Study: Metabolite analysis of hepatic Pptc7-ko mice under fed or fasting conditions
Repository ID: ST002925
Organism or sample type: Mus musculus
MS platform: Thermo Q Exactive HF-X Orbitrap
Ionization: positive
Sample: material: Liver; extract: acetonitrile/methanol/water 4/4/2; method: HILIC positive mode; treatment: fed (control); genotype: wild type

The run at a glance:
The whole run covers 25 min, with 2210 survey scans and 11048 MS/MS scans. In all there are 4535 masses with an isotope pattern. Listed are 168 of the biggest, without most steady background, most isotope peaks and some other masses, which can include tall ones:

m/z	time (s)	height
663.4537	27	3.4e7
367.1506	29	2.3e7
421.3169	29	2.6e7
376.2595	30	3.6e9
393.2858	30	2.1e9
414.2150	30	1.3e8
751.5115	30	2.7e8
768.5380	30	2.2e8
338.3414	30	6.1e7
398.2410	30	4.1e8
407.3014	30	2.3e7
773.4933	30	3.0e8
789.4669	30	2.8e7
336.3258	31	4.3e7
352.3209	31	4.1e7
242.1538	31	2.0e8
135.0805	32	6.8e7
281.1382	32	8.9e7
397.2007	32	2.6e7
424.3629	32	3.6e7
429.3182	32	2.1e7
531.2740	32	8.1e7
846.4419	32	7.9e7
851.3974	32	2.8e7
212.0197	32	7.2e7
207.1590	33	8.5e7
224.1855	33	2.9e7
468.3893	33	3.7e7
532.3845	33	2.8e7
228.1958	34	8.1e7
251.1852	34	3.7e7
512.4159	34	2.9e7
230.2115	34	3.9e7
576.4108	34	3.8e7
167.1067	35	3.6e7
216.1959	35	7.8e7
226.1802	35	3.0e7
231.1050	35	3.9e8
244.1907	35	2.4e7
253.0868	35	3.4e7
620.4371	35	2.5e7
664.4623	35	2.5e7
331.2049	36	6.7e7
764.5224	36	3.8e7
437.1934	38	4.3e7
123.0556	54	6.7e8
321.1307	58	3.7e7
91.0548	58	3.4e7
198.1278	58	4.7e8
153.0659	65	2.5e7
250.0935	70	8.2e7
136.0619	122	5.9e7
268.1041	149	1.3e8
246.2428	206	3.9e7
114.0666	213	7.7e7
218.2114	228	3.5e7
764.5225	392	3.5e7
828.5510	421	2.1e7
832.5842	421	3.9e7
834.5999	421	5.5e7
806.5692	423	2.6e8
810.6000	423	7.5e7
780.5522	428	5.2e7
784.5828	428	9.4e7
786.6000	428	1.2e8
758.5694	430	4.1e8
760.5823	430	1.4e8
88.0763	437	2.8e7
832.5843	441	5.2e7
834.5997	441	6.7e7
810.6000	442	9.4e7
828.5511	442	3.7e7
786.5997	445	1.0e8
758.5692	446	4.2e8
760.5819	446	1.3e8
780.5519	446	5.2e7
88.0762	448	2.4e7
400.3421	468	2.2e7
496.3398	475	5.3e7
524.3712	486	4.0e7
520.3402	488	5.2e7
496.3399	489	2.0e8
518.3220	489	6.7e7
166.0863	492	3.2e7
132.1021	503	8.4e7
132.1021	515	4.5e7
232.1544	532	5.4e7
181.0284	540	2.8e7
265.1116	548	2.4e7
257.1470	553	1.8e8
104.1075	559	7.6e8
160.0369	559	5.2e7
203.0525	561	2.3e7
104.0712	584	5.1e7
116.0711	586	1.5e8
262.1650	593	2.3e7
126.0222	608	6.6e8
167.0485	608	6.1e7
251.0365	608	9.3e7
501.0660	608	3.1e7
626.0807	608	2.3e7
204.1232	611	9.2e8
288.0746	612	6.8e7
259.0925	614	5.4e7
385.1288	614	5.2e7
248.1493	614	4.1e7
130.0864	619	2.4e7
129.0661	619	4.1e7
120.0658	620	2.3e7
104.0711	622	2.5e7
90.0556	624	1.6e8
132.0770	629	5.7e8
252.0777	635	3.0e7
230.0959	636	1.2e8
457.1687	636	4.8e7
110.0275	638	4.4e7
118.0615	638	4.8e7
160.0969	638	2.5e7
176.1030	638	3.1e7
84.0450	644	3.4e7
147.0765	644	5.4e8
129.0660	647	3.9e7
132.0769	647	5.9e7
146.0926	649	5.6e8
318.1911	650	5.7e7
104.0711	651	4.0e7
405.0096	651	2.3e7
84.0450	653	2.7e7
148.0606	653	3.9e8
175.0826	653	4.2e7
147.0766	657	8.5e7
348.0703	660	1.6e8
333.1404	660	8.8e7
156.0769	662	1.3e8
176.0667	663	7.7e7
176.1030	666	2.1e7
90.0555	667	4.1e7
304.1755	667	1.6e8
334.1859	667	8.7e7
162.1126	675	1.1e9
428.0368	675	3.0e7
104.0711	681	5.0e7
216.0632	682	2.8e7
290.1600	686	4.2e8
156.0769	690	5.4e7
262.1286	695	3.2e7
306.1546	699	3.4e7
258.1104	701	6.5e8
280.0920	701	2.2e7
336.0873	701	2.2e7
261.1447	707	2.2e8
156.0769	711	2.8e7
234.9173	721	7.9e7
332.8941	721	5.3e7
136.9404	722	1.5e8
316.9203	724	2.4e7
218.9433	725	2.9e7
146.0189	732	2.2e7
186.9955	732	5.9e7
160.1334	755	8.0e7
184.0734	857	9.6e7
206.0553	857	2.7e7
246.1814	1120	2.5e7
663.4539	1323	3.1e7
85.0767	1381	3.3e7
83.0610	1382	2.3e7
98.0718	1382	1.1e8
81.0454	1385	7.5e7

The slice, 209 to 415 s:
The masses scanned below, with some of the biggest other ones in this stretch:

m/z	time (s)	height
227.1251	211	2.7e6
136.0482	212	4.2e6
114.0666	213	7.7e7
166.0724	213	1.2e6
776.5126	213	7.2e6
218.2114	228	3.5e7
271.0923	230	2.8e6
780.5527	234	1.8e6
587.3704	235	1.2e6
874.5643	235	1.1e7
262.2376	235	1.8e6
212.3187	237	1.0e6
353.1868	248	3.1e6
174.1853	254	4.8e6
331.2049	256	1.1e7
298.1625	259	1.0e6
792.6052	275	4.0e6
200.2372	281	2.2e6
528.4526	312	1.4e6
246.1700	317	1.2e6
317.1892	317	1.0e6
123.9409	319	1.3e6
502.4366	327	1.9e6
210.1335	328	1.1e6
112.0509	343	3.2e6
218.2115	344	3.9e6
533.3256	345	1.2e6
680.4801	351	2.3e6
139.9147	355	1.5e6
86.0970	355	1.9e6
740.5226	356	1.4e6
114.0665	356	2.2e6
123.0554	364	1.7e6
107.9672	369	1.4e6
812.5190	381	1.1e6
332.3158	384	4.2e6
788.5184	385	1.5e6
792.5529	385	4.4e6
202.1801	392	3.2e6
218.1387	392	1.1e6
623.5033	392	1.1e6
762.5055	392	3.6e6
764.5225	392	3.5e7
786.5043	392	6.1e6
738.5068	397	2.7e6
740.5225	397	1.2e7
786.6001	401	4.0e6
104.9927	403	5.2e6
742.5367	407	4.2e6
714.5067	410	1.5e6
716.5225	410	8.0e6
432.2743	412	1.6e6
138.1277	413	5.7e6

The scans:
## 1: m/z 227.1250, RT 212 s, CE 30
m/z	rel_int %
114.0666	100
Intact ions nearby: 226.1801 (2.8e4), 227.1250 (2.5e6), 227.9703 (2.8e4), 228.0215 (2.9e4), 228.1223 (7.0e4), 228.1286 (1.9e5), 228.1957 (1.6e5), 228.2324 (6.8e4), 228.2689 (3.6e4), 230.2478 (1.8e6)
The ion is C8H15N6O2+. (p = 0.99).
Annotated peaks:
  114.0666: C4H8N3O+ (C4H7N3O lost)

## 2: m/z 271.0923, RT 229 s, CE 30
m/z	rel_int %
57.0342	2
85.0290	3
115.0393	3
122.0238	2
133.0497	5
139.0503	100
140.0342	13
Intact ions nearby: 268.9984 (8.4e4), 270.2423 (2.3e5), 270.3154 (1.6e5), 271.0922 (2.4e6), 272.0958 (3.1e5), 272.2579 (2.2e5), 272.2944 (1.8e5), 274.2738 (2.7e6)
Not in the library, but it fragments like 5-Methyluridine (Cc1cn(C2OC(CO)C(O)C2O)c(=O)[nH]c1=O) offset by +12.0000 = +C. So [M+H]+ of C11H14N2O6. The formula is firmer than the structure.
Annotated peaks:
  139.0503: C6H7N2O2+ (C5H8O4 lost)
  133.0497: C5H9O4+ (C6H6N2O2 lost)
  122.0238: C6H4NO2+ (C5H11NO4 lost)
  115.0393: C5H7O3+ (C6H8N2O3 lost)
  85.0290: C4H5O2+ (C7H10N2O4 lost)
  57.0342: C3H5O+

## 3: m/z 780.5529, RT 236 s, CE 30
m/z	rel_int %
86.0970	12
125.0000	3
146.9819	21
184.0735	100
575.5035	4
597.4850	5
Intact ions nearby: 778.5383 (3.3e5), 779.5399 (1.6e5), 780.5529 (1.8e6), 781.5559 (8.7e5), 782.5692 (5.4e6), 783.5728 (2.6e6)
Ion formula probably C42H80NNaO8P+. (p = 0.85). Likely class: Glycerophospholipids. Another ion of the same compound would help confirm this.
Annotated peaks:
  146.9819: C2H5NaO4P+
  86.0970: C5H12N+

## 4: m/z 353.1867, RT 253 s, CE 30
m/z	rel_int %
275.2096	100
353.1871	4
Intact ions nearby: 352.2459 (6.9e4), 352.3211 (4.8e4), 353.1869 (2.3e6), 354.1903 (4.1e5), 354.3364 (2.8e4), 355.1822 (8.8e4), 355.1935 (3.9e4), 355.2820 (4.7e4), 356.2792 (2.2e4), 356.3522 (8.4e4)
The ion is C16H30N2NaO3S+. (p = 0.94). Likely class: Carboxylic acids and derivatives. Another ion of the same compound would help confirm this.
Annotated peaks:
  353.1871: C16H30N2NaO3S+ (precursor)
  275.2096: C15H28N2NaO+ (CH2O2S lost)

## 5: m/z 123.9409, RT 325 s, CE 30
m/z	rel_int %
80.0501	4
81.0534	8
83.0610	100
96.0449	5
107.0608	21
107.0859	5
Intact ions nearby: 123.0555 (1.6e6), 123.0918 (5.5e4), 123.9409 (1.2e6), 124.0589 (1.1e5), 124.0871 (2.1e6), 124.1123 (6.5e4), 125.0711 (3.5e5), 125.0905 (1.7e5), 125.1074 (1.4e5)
Not annotated. The spectrum may be mixed.

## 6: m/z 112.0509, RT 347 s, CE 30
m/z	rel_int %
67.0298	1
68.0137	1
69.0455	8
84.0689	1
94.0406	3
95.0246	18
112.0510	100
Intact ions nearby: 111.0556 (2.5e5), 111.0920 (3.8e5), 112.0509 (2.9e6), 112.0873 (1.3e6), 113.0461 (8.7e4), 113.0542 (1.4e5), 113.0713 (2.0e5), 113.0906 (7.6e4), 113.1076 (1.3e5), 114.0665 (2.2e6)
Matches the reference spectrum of Cytosine. Formula C4H5N3O, ion [M+H]+, structure N=c1ccnc(O)[nH]1. Belongs to Organoheterocyclic compounds > Diazines.
Annotated peaks:
  112.0510: C4H6N3O+ (precursor)
  95.0246: C4H3N2O+ (NH3 lost)
  94.0406: C4H4N3+ (H2O lost)
  69.0455: C3H5N2+ (HNCO lost)
  68.0137: C3H2NO+ (CH4N2 lost)
  67.0298: C3H3N2+ (CH3NO lost)

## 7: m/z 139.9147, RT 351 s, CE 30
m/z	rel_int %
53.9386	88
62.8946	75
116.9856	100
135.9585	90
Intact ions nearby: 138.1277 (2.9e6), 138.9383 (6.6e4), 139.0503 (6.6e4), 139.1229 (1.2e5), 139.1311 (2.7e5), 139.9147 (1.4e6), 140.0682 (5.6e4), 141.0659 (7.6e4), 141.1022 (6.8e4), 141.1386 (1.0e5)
Reads as inorganic or metal-containing ion. (p = 0.65)

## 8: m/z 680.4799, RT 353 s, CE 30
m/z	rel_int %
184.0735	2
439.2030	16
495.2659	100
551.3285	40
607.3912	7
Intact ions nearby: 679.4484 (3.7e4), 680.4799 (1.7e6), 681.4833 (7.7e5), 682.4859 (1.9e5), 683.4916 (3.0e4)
[M+NH4]+ of C42H63O4P; a weak lead is Tris(2,4-di-tert-butylphenyl)phosphate, CC(C)(C)c1ccc(OP(=O)(Oc2ccc(C(C)(C)C)cc2C(C)(C)C)Oc2ccc(C(C)(C)C)cc2C(C)(C)C)c(C(C)(C)C)c1 or something close to it. (p = 0.63). Likely class: Organic phosphoric acids and derivatives.
Annotated peaks:
  607.3912: C38H56O4P+ (C4H11N lost)
  551.3285: C34H48O4P+ (C8H19N lost)
  495.2659: C30H40O4P+ (C12H27N lost)
Possible structures for C42H63O4P [M+NH4]+ (probability):
  0.31 Tris(2,4-di-tert-butylphenyl)phosphate, CC(C)(C)c1ccc(OP(=O)(Oc2ccc(C(C)(C)C)cc2C(C)(C)C)Oc2ccc(C(C)(C)C)cc2C(C)(C)C)c(C(C)(C)C)c1
  0.69 other

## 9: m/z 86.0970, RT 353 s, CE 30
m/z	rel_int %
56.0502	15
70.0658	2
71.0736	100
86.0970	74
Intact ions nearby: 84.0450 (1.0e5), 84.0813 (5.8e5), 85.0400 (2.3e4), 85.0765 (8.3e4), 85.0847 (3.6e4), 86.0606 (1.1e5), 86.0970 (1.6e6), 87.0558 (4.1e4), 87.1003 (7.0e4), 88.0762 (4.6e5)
Ion formula probably C5H12N+. (p = 0.84).
Annotated peaks:
  86.0970: C5H12N+ (precursor)
  56.0502: C3H6N+ (C2H6 lost)
Possible structures (probability):
  0.17 n,n,n-trimethylethenaminium, C=C[N+](C)(C)C as [M]+
  0.07 diethyl(methanidylidene)azanium, [CH-]=[N+](CC)CC as [M+H]+
  0.03 N-ethenyl-N-methylethanamine, C=CN(C)CC as [M+H]+
  0.73 other

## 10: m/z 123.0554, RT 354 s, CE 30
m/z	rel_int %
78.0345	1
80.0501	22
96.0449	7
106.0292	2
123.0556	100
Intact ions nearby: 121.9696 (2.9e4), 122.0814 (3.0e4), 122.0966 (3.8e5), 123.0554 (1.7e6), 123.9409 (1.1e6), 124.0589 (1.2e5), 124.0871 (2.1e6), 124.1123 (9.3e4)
Likely Nicotinamide, NC(=O)c1cccnc1 or a close isomer (C6H6N2O, [M+H]+). (p = 0.73). Likely class: Pyridines and derivatives.
Annotated peaks:
  123.0556: C6H7N2O+ (precursor)
  106.0292: C6H4NO+ (NH3 lost)
  96.0449: C5H6NO+ (HCN lost)
  80.0501: C5H6N+ (HNCO lost)
  78.0345: C5H4N+ (CH3NO lost)
Possible structures for C6H6N2O [M+H]+ (probability):
  0.45 Nicotinamide, NC(=O)c1cccnc1
  0.55 other

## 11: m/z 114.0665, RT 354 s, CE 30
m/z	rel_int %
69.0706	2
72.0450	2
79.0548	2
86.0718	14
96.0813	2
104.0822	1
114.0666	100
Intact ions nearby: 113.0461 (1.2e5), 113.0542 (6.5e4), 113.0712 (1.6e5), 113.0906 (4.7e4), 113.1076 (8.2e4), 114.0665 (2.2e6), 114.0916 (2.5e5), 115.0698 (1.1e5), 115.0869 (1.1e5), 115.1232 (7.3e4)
[M+H]+ of C4H7N3O; a weak lead is Creatinine, CN1CC(=O)NC1=N or something close to it. (p = 0.53). Likely class: Carboxylic acids and derivatives.
Annotated peaks:
  114.0666: C4H8N3O+ (precursor)
  86.0718: C3H8N3+ (CO lost)
  72.0450: C3H6NO+ (CH2N2 lost)
Possible structures (probability):
  0.27 Creatinine, CN1CC(=O)NC1=N as [M+H]+
  0.07 Creatine, CN(CC(=O)O)C(=N)N as [M+H-H2O]+
  0.66 other

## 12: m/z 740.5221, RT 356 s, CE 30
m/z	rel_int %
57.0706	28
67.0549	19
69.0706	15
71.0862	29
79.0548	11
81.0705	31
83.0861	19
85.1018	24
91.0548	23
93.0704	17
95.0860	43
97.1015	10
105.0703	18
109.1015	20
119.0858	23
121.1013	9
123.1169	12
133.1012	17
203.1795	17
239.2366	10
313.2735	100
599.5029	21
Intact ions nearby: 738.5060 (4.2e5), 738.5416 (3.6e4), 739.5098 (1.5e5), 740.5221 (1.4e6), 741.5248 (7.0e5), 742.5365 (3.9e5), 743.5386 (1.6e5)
The ion is C41H75NO8P+. (p = 1.00). Likely class: Glycerophospholipids.
Annotated peaks:
  203.1795: C15H23+
  133.1012: C10H13+
  123.1169: C9H15+
  121.1013: C9H13+
  119.0858: C9H11+
  109.1015: C8H13+
  105.0703: C8H9+
  97.1015: C7H13+
  95.0860: C7H11+
  93.0704: C7H9+
  91.0548: C7H7+
  85.1018: C6H13+
  83.0861: C6H11+
  81.0705: C6H9+
  79.0548: C6H7+
  71.0862: C5H11+
  69.0706: C5H9+
  67.0549: C5H7+
  57.0706: C4H9+

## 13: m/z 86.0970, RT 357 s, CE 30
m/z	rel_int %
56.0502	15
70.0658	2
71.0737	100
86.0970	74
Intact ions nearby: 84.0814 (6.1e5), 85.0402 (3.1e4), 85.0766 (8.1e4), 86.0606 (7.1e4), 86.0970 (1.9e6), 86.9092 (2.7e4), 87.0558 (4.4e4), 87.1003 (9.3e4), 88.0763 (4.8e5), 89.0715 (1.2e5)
Ion formula probably C5H12N+. (p = 0.84).
Annotated peaks:
  86.0970: C5H12N+ (precursor)
  56.0502: C3H6N+ (C2H6 lost)
Possible structures (probability):
  0.17 n,n,n-trimethylethenaminium, C=C[N+](C)(C)C as [M]+
  0.07 diethyl(methanidylidene)azanium, [CH-]=[N+](CC)CC as [M+H]+
  0.03 N-ethenyl-N-methylethanamine, C=CN(C)CC as [M+H]+
  0.73 other

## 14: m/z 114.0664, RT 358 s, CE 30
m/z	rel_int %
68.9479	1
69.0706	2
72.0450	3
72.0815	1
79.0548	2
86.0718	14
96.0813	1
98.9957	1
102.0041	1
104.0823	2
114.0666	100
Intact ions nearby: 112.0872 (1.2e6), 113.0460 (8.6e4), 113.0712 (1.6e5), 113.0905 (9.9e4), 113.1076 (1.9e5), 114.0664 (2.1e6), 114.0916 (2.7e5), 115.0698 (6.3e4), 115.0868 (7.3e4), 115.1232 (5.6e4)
[M+H]+ of C4H7N3O; a weak lead is Creatinine, CN1CC(=O)NC1=N or something close to it. (p = 0.53). Likely class: Carboxylic acids and derivatives.
Annotated peaks:
  114.0666: C4H8N3O+ (precursor)
  86.0718: C3H8N3+ (CO lost)
  72.0450: C3H6NO+ (CH2N2 lost)
Possible structures (probability):
  0.27 Creatinine, CN1CC(=O)NC1=N as [M+H]+
  0.07 Creatine, CN(CC(=O)O)C(=N)N as [M+H-H2O]+
  0.66 other

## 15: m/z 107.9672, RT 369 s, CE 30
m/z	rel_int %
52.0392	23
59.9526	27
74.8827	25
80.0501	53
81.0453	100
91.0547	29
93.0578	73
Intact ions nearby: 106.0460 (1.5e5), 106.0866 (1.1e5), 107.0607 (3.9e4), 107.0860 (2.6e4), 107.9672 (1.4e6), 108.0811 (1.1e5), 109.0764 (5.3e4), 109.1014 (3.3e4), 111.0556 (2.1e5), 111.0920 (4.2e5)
No annotation.

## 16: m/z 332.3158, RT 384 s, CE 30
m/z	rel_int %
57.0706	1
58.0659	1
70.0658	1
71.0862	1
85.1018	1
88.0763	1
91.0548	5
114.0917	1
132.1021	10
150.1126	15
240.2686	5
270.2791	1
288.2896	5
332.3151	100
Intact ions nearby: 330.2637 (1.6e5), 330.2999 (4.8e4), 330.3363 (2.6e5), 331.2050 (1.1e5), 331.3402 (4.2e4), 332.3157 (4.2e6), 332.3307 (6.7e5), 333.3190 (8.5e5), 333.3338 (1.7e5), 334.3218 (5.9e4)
The ion is C19H42NO3+. (p = 0.95). Likely class: Organonitrogen compounds.
Annotated peaks:
  332.3151: C19H42NO3+ (precursor)
  288.2896: C17H38NO2+ (C2H4O lost)
  240.2686: C16H34N+ (C3H8O3 lost)
  150.1126: C6H16NO3+ (C13H26 lost)
  132.1021: C6H14NO2+
  114.0917: C6H12NO+
  91.0548: C7H7+
  88.0763: C4H10NO+
  85.1018: C6H13+
  71.0862: C5H11+
  70.0658: C4H8N+
  58.0659: C3H8N+
  57.0706: C4H9+

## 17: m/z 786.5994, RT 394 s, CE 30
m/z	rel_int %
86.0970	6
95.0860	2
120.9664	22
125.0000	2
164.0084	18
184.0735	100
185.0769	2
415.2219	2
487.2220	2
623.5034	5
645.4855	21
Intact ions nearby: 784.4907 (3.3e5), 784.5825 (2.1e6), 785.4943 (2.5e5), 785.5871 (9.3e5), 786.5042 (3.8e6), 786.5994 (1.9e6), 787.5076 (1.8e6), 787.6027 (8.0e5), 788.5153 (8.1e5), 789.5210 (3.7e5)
The ion is C44H85NO8P+. (p = 0.93). Likely class: Glycerophospholipids.
Annotated peaks:
  645.4855: C36H70O7P+ (C8H15NO lost)
  184.0735: C5H15NO4P+
  86.0970: C5H12N+

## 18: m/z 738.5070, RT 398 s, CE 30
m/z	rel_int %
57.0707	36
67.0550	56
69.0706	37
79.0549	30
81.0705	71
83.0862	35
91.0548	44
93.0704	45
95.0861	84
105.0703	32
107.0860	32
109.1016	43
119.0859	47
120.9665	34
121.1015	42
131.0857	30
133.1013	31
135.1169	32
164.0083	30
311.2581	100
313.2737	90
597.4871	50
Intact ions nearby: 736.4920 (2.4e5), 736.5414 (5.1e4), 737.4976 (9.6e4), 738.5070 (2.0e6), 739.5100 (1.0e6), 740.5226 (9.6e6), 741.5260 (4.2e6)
Level 3: PE 36:5 | C41H72NO8P | [M+H]+.
Annotated peaks:
  313.2737: C19H37O3+
  311.2581: C19H35O3+
  135.1169: C10H15+
  133.1013: C10H13+
  131.0857: C10H11+
  121.1015: C9H13+
  119.0859: C9H11+
  109.1016: C8H13+
  107.0860: C8H11+
  105.0703: C8H9+
  95.0861: C7H11+
  93.0704: C7H9+
  91.0548: C7H7+
  83.0862: C6H11+
  81.0705: C6H9+
  79.0549: C6H7+
  69.0706: C5H9+
  67.0550: C5H7+
  57.0707: C4H9+

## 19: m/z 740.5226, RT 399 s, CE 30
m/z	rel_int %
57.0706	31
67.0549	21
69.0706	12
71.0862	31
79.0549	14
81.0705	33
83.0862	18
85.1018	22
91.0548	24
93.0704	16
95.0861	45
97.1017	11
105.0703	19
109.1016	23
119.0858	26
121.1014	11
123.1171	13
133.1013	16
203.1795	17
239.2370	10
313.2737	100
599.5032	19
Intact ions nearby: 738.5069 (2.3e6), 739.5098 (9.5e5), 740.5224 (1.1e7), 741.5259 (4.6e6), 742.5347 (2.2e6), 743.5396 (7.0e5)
The ion is C41H75NO8P+. (p = 1.00). Likely class: Glycerophospholipids.
Annotated peaks:
  599.5032: C39H67O4+ (C2H8NO4P lost)
  313.2737: C19H37O3+
  239.2370: C16H31O+
  203.1795: C15H23+
  133.1013: C10H13+
  123.1171: C9H15+
  121.1014: C9H13+
  119.0858: C9H11+
  109.1016: C8H13+
  105.0703: C8H9+
  97.1017: C7H13+
  95.0861: C7H11+
  93.0704: C7H9+
  91.0548: C7H7+
  85.1018: C6H13+
  83.0862: C6H11+
  81.0705: C6H9+
  79.0549: C6H7+
  71.0862: C5H11+
  69.0706: C5H9+
  67.0549: C5H7+
  57.0706: C4H9+

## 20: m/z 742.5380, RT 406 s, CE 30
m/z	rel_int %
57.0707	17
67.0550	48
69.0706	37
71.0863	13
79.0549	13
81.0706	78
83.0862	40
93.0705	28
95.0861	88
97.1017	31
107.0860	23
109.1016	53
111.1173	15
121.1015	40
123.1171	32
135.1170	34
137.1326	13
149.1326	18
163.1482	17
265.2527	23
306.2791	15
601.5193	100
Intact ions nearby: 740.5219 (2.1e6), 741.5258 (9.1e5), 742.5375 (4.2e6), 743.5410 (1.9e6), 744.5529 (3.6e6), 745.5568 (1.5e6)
The ion is C41H77NO8P+. (p = 1.00). Likely class: Glycerophospholipids.
Annotated peaks:
  601.5193: C39H69O4+ (C2H8NO4P lost)
  306.2791: C20H36NO+
  265.2527: C18H33O+
  163.1482: C12H19+
  149.1326: C11H17+
  137.1326: C10H17+
  135.1170: C10H15+
  123.1171: C9H15+
  121.1015: C9H13+
  111.1173: C8H15+
  109.1016: C8H13+
  107.0860: C8H11+
  97.1017: C7H13+
  95.0861: C7H11+
  93.0705: C7H9+
  83.0862: C6H11+
  81.0706: C6H9+
  79.0549: C6H7+
  71.0863: C5H11+
  69.0706: C5H9+
  67.0550: C5H7+
  57.0707: C4H9+

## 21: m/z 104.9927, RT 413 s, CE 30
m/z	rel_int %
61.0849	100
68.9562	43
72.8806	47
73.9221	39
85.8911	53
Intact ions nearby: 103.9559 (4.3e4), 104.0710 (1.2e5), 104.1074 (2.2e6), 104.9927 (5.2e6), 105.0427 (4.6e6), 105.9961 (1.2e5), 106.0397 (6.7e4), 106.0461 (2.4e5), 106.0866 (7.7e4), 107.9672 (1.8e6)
Reads as inorganic or metal-containing ion. (p = 0.65)

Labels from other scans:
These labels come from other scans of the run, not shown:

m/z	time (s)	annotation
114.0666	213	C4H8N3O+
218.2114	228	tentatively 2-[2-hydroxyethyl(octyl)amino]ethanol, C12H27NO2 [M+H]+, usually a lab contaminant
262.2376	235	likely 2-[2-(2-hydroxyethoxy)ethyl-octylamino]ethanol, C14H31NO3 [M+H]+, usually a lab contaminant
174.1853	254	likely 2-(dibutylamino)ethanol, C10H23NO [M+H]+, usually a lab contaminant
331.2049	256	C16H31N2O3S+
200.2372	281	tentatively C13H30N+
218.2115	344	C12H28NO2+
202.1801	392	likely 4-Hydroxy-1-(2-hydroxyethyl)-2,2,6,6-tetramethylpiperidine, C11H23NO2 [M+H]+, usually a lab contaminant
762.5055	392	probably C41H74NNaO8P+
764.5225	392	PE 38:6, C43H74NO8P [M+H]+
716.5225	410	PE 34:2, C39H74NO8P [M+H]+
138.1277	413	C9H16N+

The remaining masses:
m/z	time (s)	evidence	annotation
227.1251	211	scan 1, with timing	probably [2M+H]+ of the molecule that gives 114.0666 (C4H7N3O)
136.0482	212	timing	probably [M+Na]+ of the molecule that gives 114.0666 (C4H7N3O)
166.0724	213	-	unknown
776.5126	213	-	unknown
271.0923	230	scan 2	probably C11H14N2O6 [M+H]+
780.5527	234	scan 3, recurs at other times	tentatively C42H80NNaO8P+ (perhaps background, or a peak's tail)
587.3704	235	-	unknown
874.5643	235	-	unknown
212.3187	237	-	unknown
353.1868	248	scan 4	probably C16H30N2NaO3S+
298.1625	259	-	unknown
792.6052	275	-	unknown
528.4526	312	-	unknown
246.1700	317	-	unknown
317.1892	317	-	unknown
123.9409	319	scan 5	unknown
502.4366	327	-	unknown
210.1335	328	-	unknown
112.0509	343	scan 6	putatively Cytosine, C4H5N3O [M+H]+
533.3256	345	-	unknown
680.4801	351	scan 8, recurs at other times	tentatively Tris(2,4-di-tert-butylphenyl)phosphate or an isomer, C42H63O4P [M+NH4]+, usually a lab contaminant (perhaps background, or a peak's tail)
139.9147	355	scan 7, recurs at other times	probably an inorganic or metal-containing ion (perhaps background, or a peak's tail)
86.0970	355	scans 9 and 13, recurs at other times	tentatively C5H12N+ (perhaps background, or a peak's tail)
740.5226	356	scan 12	C41H75NO8P+
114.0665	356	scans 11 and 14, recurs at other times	tentatively Creatinine or an isomer, C4H7N3O [M+H]+ (perhaps background, or a peak's tail)
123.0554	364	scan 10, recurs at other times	likely Nicotinamide or an isomer, C6H6N2O [M+H]+ (perhaps background, or a peak's tail)
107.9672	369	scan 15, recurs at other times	unknown (perhaps background, or a peak's tail)
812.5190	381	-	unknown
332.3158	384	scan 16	C19H42NO3+
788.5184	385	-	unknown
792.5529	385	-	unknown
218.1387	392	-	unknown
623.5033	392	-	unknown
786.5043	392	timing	probably [M+Na]+ of the molecule that gives 764.5225 (PE 38:6)
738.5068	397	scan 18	PE 36:5, C41H72NO8P [M+H]+
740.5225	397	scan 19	C41H75NO8P+
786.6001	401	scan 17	C44H85NO8P+
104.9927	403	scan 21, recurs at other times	probably an inorganic or metal-containing ion (perhaps background, or a peak's tail)
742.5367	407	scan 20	C41H77NO8P+
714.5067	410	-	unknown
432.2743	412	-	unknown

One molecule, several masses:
- At 213 s, 3 masses probably come from one molecule, C4H7N3O: 114.0666 [M+H]+, 136.0482 [M+Na]+ and 227.1251 [2M+H]+.
- At 392 s, 2 masses probably come from one molecule, PE 38:6 (C43H74NO8P): 764.5225 [M+H]+ and 786.5043 [M+Na]+.